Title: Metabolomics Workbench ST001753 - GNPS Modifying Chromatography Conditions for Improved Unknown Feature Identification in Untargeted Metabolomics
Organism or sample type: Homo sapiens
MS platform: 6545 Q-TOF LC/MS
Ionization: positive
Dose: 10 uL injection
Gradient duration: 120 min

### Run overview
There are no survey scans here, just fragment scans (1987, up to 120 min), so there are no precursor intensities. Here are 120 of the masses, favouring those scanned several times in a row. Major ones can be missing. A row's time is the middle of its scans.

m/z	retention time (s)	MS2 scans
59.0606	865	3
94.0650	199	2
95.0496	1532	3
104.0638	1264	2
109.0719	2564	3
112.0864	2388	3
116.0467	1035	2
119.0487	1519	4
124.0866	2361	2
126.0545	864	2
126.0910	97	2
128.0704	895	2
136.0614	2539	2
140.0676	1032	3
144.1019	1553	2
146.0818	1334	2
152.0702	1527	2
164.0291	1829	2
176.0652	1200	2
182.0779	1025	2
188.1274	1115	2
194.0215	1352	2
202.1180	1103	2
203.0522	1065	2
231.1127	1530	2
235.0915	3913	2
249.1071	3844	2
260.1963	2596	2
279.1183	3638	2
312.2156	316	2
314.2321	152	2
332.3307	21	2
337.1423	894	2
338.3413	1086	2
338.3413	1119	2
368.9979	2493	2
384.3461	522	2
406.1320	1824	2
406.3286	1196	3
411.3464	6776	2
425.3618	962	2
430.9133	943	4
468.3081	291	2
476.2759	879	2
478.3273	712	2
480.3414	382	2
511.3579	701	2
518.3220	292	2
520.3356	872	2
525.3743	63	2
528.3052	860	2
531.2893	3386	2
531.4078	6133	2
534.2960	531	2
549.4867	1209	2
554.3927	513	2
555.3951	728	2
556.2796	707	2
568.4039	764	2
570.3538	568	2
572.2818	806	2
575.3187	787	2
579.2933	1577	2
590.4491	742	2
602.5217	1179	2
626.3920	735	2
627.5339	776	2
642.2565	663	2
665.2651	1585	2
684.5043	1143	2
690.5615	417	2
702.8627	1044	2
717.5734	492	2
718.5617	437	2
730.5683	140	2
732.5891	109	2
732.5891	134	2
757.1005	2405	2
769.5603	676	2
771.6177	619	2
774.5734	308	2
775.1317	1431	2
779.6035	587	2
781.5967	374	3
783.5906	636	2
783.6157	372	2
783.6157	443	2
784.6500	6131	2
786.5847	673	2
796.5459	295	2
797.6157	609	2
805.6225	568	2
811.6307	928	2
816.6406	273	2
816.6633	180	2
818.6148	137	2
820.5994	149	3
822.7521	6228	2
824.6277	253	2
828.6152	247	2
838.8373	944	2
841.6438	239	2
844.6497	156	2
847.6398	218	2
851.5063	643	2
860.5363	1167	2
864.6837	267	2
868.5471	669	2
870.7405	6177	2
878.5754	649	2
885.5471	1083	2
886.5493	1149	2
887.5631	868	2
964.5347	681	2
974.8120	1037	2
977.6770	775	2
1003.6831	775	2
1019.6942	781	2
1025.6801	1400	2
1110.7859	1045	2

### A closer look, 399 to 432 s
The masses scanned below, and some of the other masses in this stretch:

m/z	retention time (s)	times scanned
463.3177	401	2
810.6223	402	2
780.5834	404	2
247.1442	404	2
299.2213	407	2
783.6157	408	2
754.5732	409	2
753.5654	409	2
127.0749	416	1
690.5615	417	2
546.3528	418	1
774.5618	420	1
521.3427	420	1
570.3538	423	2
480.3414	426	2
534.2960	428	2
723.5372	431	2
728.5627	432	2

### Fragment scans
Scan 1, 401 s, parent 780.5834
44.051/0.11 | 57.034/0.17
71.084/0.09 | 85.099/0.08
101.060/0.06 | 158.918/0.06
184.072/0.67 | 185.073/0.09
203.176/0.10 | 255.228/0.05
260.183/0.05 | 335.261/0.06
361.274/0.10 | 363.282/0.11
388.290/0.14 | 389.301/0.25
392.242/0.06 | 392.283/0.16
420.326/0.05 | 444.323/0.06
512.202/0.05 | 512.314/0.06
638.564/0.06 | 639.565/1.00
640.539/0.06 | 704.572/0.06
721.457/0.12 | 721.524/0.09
Tentative composition C45H83NO7P+. Likely class: Glycerophospholipids.
Assigned peaks: 57.034 C3H5O+; 101.060 C5H9O2+; 361.274 C23H37O3+; 444.323 C24H47NO4P+; 512.314 C27H47NO6P+; 638.564 C39H77NO3P+; 640.539 C38H75NO4P+; 704.572 C43H79NO4P+

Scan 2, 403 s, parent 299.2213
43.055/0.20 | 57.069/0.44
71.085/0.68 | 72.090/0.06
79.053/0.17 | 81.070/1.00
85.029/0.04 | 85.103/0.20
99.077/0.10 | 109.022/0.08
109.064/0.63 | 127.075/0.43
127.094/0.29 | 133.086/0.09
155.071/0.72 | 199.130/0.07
Ion C17H31O4+, likely [M+H]+ of C17H30O4; structure open.
Possible structures for C17H30O4 [M+H]+ (probability): 0.07 2-(7-methyloctoxycarbonyl)cyclohexane-1-carboxylic acid, CC(C)CCCCCCOC(=O)C1CCCCC1C(=O)O (in silico); 0.05 Mono-isononyl-cyclohexane-1,2-dicarboxylate, CCCCC(C)CCCOC(=O)C1CCCCC1C(=O)O; 0.88 something else
Assigned peaks: 43.055 C3H7+; 57.069 C4H9+; 71.085 C5H11+; 79.053 C6H7+; 81.070 C6H9+; 85.029 C4H5O2+; 109.064 C7H9O+; 127.075 C7H11O2+; 155.071 C8H11O3+

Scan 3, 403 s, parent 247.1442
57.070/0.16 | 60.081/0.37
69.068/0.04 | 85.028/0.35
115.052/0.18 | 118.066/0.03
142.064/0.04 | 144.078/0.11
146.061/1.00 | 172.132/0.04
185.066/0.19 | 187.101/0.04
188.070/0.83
[M+H]+ of C14H18N2O2. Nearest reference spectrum Hypaphorine, c1cccc2c(CC(C(=O)[O-])[N+](C)(C)C)c[nH]c12; the fit is partial, so an isomer is as likely. Compound class: Organic acids and derivatives / Carboxylic acids and derivatives.
Assigned peaks: 60.081 C3H10N+; 146.061 C9H8NO+; 188.070 C11H10NO2+

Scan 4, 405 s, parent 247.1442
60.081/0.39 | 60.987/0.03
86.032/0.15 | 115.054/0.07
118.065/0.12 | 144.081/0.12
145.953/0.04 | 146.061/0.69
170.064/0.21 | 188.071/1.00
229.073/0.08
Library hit: Hypaphorine; C14H18N2O2; [M+H]+; C[N+](C)(C)C(Cc1c[nH]c2ccccc12)C(=O)[O-]. Belongs to Organic acids and derivatives > Carboxylic acids and derivatives.
Assigned peaks: 60.081 C3H10N+ protonated trimethylamine; 118.065 C8H8N+; 144.081 C10H10N+; 188.071 C11H10NO2+

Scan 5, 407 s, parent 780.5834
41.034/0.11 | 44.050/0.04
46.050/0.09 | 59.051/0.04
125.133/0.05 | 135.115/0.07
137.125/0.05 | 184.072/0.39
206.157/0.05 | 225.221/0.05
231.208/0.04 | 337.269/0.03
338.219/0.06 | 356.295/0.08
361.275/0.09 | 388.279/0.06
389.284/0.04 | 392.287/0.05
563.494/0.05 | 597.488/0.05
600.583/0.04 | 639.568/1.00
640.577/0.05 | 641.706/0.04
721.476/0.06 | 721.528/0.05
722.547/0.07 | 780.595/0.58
Tentative composition C45H83NO7P+.
Assigned peaks: 125.133 C9H17+; 225.221 C15H29O+; 356.295 C24H38NO+; 361.275 C23H37O3+; 639.568 C43H75O3+; 640.577 C39H79NO3P+; 722.547 C42H77NO6P+; 780.595 C45H83NO7P+ (precursor)

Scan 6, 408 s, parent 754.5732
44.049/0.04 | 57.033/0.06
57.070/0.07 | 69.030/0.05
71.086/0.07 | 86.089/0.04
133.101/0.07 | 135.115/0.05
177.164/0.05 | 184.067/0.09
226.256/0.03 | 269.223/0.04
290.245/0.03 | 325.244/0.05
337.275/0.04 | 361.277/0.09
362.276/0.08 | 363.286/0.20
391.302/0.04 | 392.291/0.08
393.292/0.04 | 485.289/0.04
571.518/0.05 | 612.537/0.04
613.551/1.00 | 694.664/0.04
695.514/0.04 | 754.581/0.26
The ion is C43H81NO7P+. Likely class: Glycerophospholipids.
Assigned peaks: 44.049 C2H6N+; 57.033 C3H5O+; 57.070 C4H9+; 71.086 C5H11+; 133.101 C10H13+; 177.164 C13H21+; 337.275 C21H37O3+; 392.291 C20H43NO4P+; 612.537 C40H70NO3+; 613.551 C41H73O3+; 754.581 C43H81NO7P+ (precursor)

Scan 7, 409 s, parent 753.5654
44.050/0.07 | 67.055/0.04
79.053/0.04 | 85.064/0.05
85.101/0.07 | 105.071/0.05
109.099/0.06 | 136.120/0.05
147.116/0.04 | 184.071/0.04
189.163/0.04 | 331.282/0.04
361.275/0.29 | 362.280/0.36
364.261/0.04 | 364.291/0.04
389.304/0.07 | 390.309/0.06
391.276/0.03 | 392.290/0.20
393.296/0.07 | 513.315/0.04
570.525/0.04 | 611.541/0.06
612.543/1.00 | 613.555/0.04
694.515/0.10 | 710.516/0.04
Low-mass fragments fit 85.101 C6H13+, 44.050 C2H6N+.

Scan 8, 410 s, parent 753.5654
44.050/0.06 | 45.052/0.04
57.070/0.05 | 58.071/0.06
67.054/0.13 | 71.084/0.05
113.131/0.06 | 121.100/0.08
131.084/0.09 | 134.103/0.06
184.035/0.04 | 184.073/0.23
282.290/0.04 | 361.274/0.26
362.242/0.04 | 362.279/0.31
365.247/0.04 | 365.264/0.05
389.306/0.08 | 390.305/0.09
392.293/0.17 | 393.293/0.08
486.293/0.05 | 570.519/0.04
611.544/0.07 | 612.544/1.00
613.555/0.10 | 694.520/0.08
Low-mass fragments fit 67.054 C5H7+, 57.070 C4H9+, 44.050 C2H6N+.

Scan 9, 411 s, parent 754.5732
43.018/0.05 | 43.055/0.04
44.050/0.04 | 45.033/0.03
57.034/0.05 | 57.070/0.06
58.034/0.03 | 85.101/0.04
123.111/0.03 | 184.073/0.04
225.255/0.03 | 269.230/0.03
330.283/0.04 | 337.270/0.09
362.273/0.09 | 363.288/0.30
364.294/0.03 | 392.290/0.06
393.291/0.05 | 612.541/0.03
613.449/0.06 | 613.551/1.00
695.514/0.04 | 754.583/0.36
The ion is C43H81NO7P+. Likely class: Glycerophospholipids.
Assigned peaks: 43.018 C2H3O+; 43.055 C3H7+; 44.050 C2H6N+; 57.034 C3H5O+; 57.070 C4H9+; 184.073 C5H15NO4P+; 363.288 C23H39O3+; 392.290 C20H43NO4P+; 754.583 C43H81NO7P+ (precursor)

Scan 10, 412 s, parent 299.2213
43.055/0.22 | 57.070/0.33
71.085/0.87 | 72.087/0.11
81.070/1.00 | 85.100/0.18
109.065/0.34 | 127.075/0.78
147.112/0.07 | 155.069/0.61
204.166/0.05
Ion C17H31O4+, likely [M+H]+ of C17H30O4; structure open.
Possible structures for C17H30O4 [M+H]+ (probability): 0.07 2-(7-methyloctoxycarbonyl)cyclohexane-1-carboxylic acid, CC(C)CCCCCCOC(=O)C1CCCCC1C(=O)O (in silico); 0.05 Mono-isononyl-cyclohexane-1,2-dicarboxylate, CCCCC(C)CCCOC(=O)C1CCCCC1C(=O)O; 0.88 something else
Assigned peaks: 43.055 C3H7+; 57.070 C4H9+; 71.085 C5H11+; 81.070 C6H9+; 85.100 C6H13+; 109.065 C7H9O+; 127.075 C7H11O2+

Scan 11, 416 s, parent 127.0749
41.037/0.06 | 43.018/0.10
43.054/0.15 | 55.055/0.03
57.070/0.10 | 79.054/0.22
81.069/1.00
The ion is C7H11O2+.
Assigned peaks: 43.018 C2H3O+; 43.054 C3H7+; 57.070 C4H9+; 79.054 C6H7+; 81.069 C6H9+

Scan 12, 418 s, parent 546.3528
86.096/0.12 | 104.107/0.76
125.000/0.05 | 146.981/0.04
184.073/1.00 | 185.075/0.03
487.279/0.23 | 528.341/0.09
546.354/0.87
Ion C28H53NO7P+, likely [M+H]+ of C28H52NO7P; structure open. Likely class: Glycerophospholipids.
Assigned peaks: 86.096 C5H12N+; 104.107 C5H14NO+; 125.000 C2H6O4P+; 184.073 C5H15NO4P+; 487.279 C25H44O7P+; 528.341 C28H51NO6P+; 546.354 C28H53NO7P+ (precursor)

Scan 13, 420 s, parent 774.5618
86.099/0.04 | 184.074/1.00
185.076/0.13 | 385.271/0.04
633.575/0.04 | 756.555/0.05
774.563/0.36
Ion C42H81NO9P+, likely [M+H]+ of C42H80NO9P; structure open. Likely class: Glycerophospholipids.
Assigned peaks: 184.074 C5H15NO4P+; 385.271 C18H42O6P+; 756.555 C42H79NO8P+; 774.563 C42H81NO9P+ (precursor)

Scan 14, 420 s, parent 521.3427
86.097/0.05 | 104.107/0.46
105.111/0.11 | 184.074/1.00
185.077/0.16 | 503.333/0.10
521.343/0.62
Probably LPC 18:2, C26H50NO7P, as [M+H]+. What was isolated is the M+1 isotope of that ion.

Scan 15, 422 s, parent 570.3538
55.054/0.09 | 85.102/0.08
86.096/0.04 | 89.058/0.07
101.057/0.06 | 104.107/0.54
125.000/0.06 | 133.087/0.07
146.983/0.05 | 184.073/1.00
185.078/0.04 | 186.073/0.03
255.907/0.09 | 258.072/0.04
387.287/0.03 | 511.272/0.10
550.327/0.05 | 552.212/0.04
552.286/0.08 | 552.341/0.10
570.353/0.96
Probably LPC 22:5, C30H52NO7P, as [M+H]+.
Assigned peaks: 55.054 C4H7+; 85.102 C6H13+; 86.096 C5H12N+; 104.107 C5H14NO+; 125.000 C2H6O4P+; 184.073 C5H15NO4P+; 570.353 C30H53NO7P+ (precursor)

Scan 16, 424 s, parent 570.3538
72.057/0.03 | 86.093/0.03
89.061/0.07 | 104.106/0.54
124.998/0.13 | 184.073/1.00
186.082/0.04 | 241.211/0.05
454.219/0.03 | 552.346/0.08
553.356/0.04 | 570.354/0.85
lysophosphatidylcholine; LPC 22:5; C30H52NO7P; [M+H]+.
Assigned peaks: 104.106 C5H14NO+; 184.073 C5H15NO4P+; 552.346 C30H51NO6P+; 570.354 C30H53NO7P+ (precursor)

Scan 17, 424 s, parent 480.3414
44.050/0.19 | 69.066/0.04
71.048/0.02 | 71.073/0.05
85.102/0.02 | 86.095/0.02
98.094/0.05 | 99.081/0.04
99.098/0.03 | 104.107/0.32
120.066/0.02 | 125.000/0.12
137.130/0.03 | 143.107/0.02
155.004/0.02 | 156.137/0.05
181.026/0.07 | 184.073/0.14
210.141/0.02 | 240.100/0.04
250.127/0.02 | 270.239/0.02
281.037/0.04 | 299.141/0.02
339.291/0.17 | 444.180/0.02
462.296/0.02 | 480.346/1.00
Ion C24H51NO6P+, likely [M+H]+ of C24H50NO6P; structure open. Likely class: Glycerophospholipids.
Assigned peaks: 44.050 C2H6N+; 99.081 C6H11O+; 104.107 C5H14NO+; 120.066 C4H10NO3+; 125.000 C2H6O4P+; 143.107 C8H15O2+; 156.137 C9H18NO+; 181.026 C5H10O5P+; 184.073 C5H15NO4P+; 240.100 C8H19NO5P+; 339.291 C21H39O3+; 480.346 C24H51NO6P+ (precursor)

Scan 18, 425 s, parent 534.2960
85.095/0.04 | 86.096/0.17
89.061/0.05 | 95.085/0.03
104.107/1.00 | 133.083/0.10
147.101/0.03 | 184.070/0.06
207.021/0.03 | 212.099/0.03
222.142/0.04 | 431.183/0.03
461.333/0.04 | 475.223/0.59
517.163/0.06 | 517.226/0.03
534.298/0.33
Probably LPC 16:0, C24H50NO7P, as [M+K]+. This scan alone may not settle the call.
Assigned peaks: 86.096 C5H12N+; 104.107 C5H14NO+; 475.223 C21H41KO7P+; 534.298 C24H50KNO7P+ (precursor)

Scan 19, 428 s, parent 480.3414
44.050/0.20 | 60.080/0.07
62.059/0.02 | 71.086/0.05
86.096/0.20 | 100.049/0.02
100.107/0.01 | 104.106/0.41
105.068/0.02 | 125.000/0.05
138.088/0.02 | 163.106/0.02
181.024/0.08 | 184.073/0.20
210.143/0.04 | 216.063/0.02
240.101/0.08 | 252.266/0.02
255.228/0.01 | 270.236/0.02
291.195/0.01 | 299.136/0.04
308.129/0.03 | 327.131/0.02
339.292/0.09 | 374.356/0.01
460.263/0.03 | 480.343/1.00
Ion C24H51NO6P+, likely [M+H]+ of C24H50NO6P; structure open. Likely class: Glycerophospholipids. This scan alone may not settle the call.
Assigned peaks: 44.050 C2H6N+; 60.080 C3H10N+; 62.059 C2H8NO+; 71.086 C5H11+; 86.096 C5H12N+; 104.106 C5H14NO+; 125.000 C2H6O4P+; 184.073 C5H15NO4P+; 216.063 C5H15NO6P+; 480.343 C24H51NO6P+ (precursor)

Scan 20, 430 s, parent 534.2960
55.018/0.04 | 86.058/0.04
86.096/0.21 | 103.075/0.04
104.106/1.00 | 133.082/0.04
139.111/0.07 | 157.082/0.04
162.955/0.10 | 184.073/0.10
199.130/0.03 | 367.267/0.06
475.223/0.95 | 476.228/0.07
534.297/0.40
Probably LPC 16:0, C24H50NO7P, as [M+K]+.
Assigned peaks: 55.018 C3H3O+; 86.096 C5H12N+; 104.106 C5H14NO+; 139.111 C9H15O+; 162.955 C2H5KO4P+; 475.223 C21H41KO7P+; 534.297 C24H50KNO7P+ (precursor)

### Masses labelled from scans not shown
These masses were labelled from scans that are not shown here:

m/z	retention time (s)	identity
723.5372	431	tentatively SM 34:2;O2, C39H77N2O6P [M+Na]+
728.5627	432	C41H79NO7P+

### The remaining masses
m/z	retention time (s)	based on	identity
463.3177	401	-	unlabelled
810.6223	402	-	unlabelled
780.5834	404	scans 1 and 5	tentatively C45H83NO7P+
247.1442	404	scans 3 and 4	putatively Hypaphorine, C14H18N2O2 [M+H]+
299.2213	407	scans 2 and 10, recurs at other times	probably C17H30O4 [M+H]+ (perhaps background, or a peak's tail)
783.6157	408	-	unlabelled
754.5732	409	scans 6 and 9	C43H81NO7P+
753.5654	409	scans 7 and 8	unlabelled
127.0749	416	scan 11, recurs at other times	C7H11O2+ (perhaps background, or a peak's tail)
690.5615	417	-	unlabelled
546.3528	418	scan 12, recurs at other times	probably C28H52NO7P [M+H]+ (perhaps background, or a peak's tail)
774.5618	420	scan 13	probably C42H80NO9P [M+H]+
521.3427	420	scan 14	perhaps an isotope peak of C26H51NO7P+
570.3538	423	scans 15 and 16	likely LPC 22:5, C30H52NO7P [M+H]+
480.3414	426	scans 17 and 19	probably C24H50NO6P [M+H]+
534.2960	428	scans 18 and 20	likely LPC 16:0, C24H50NO7P [M+K]+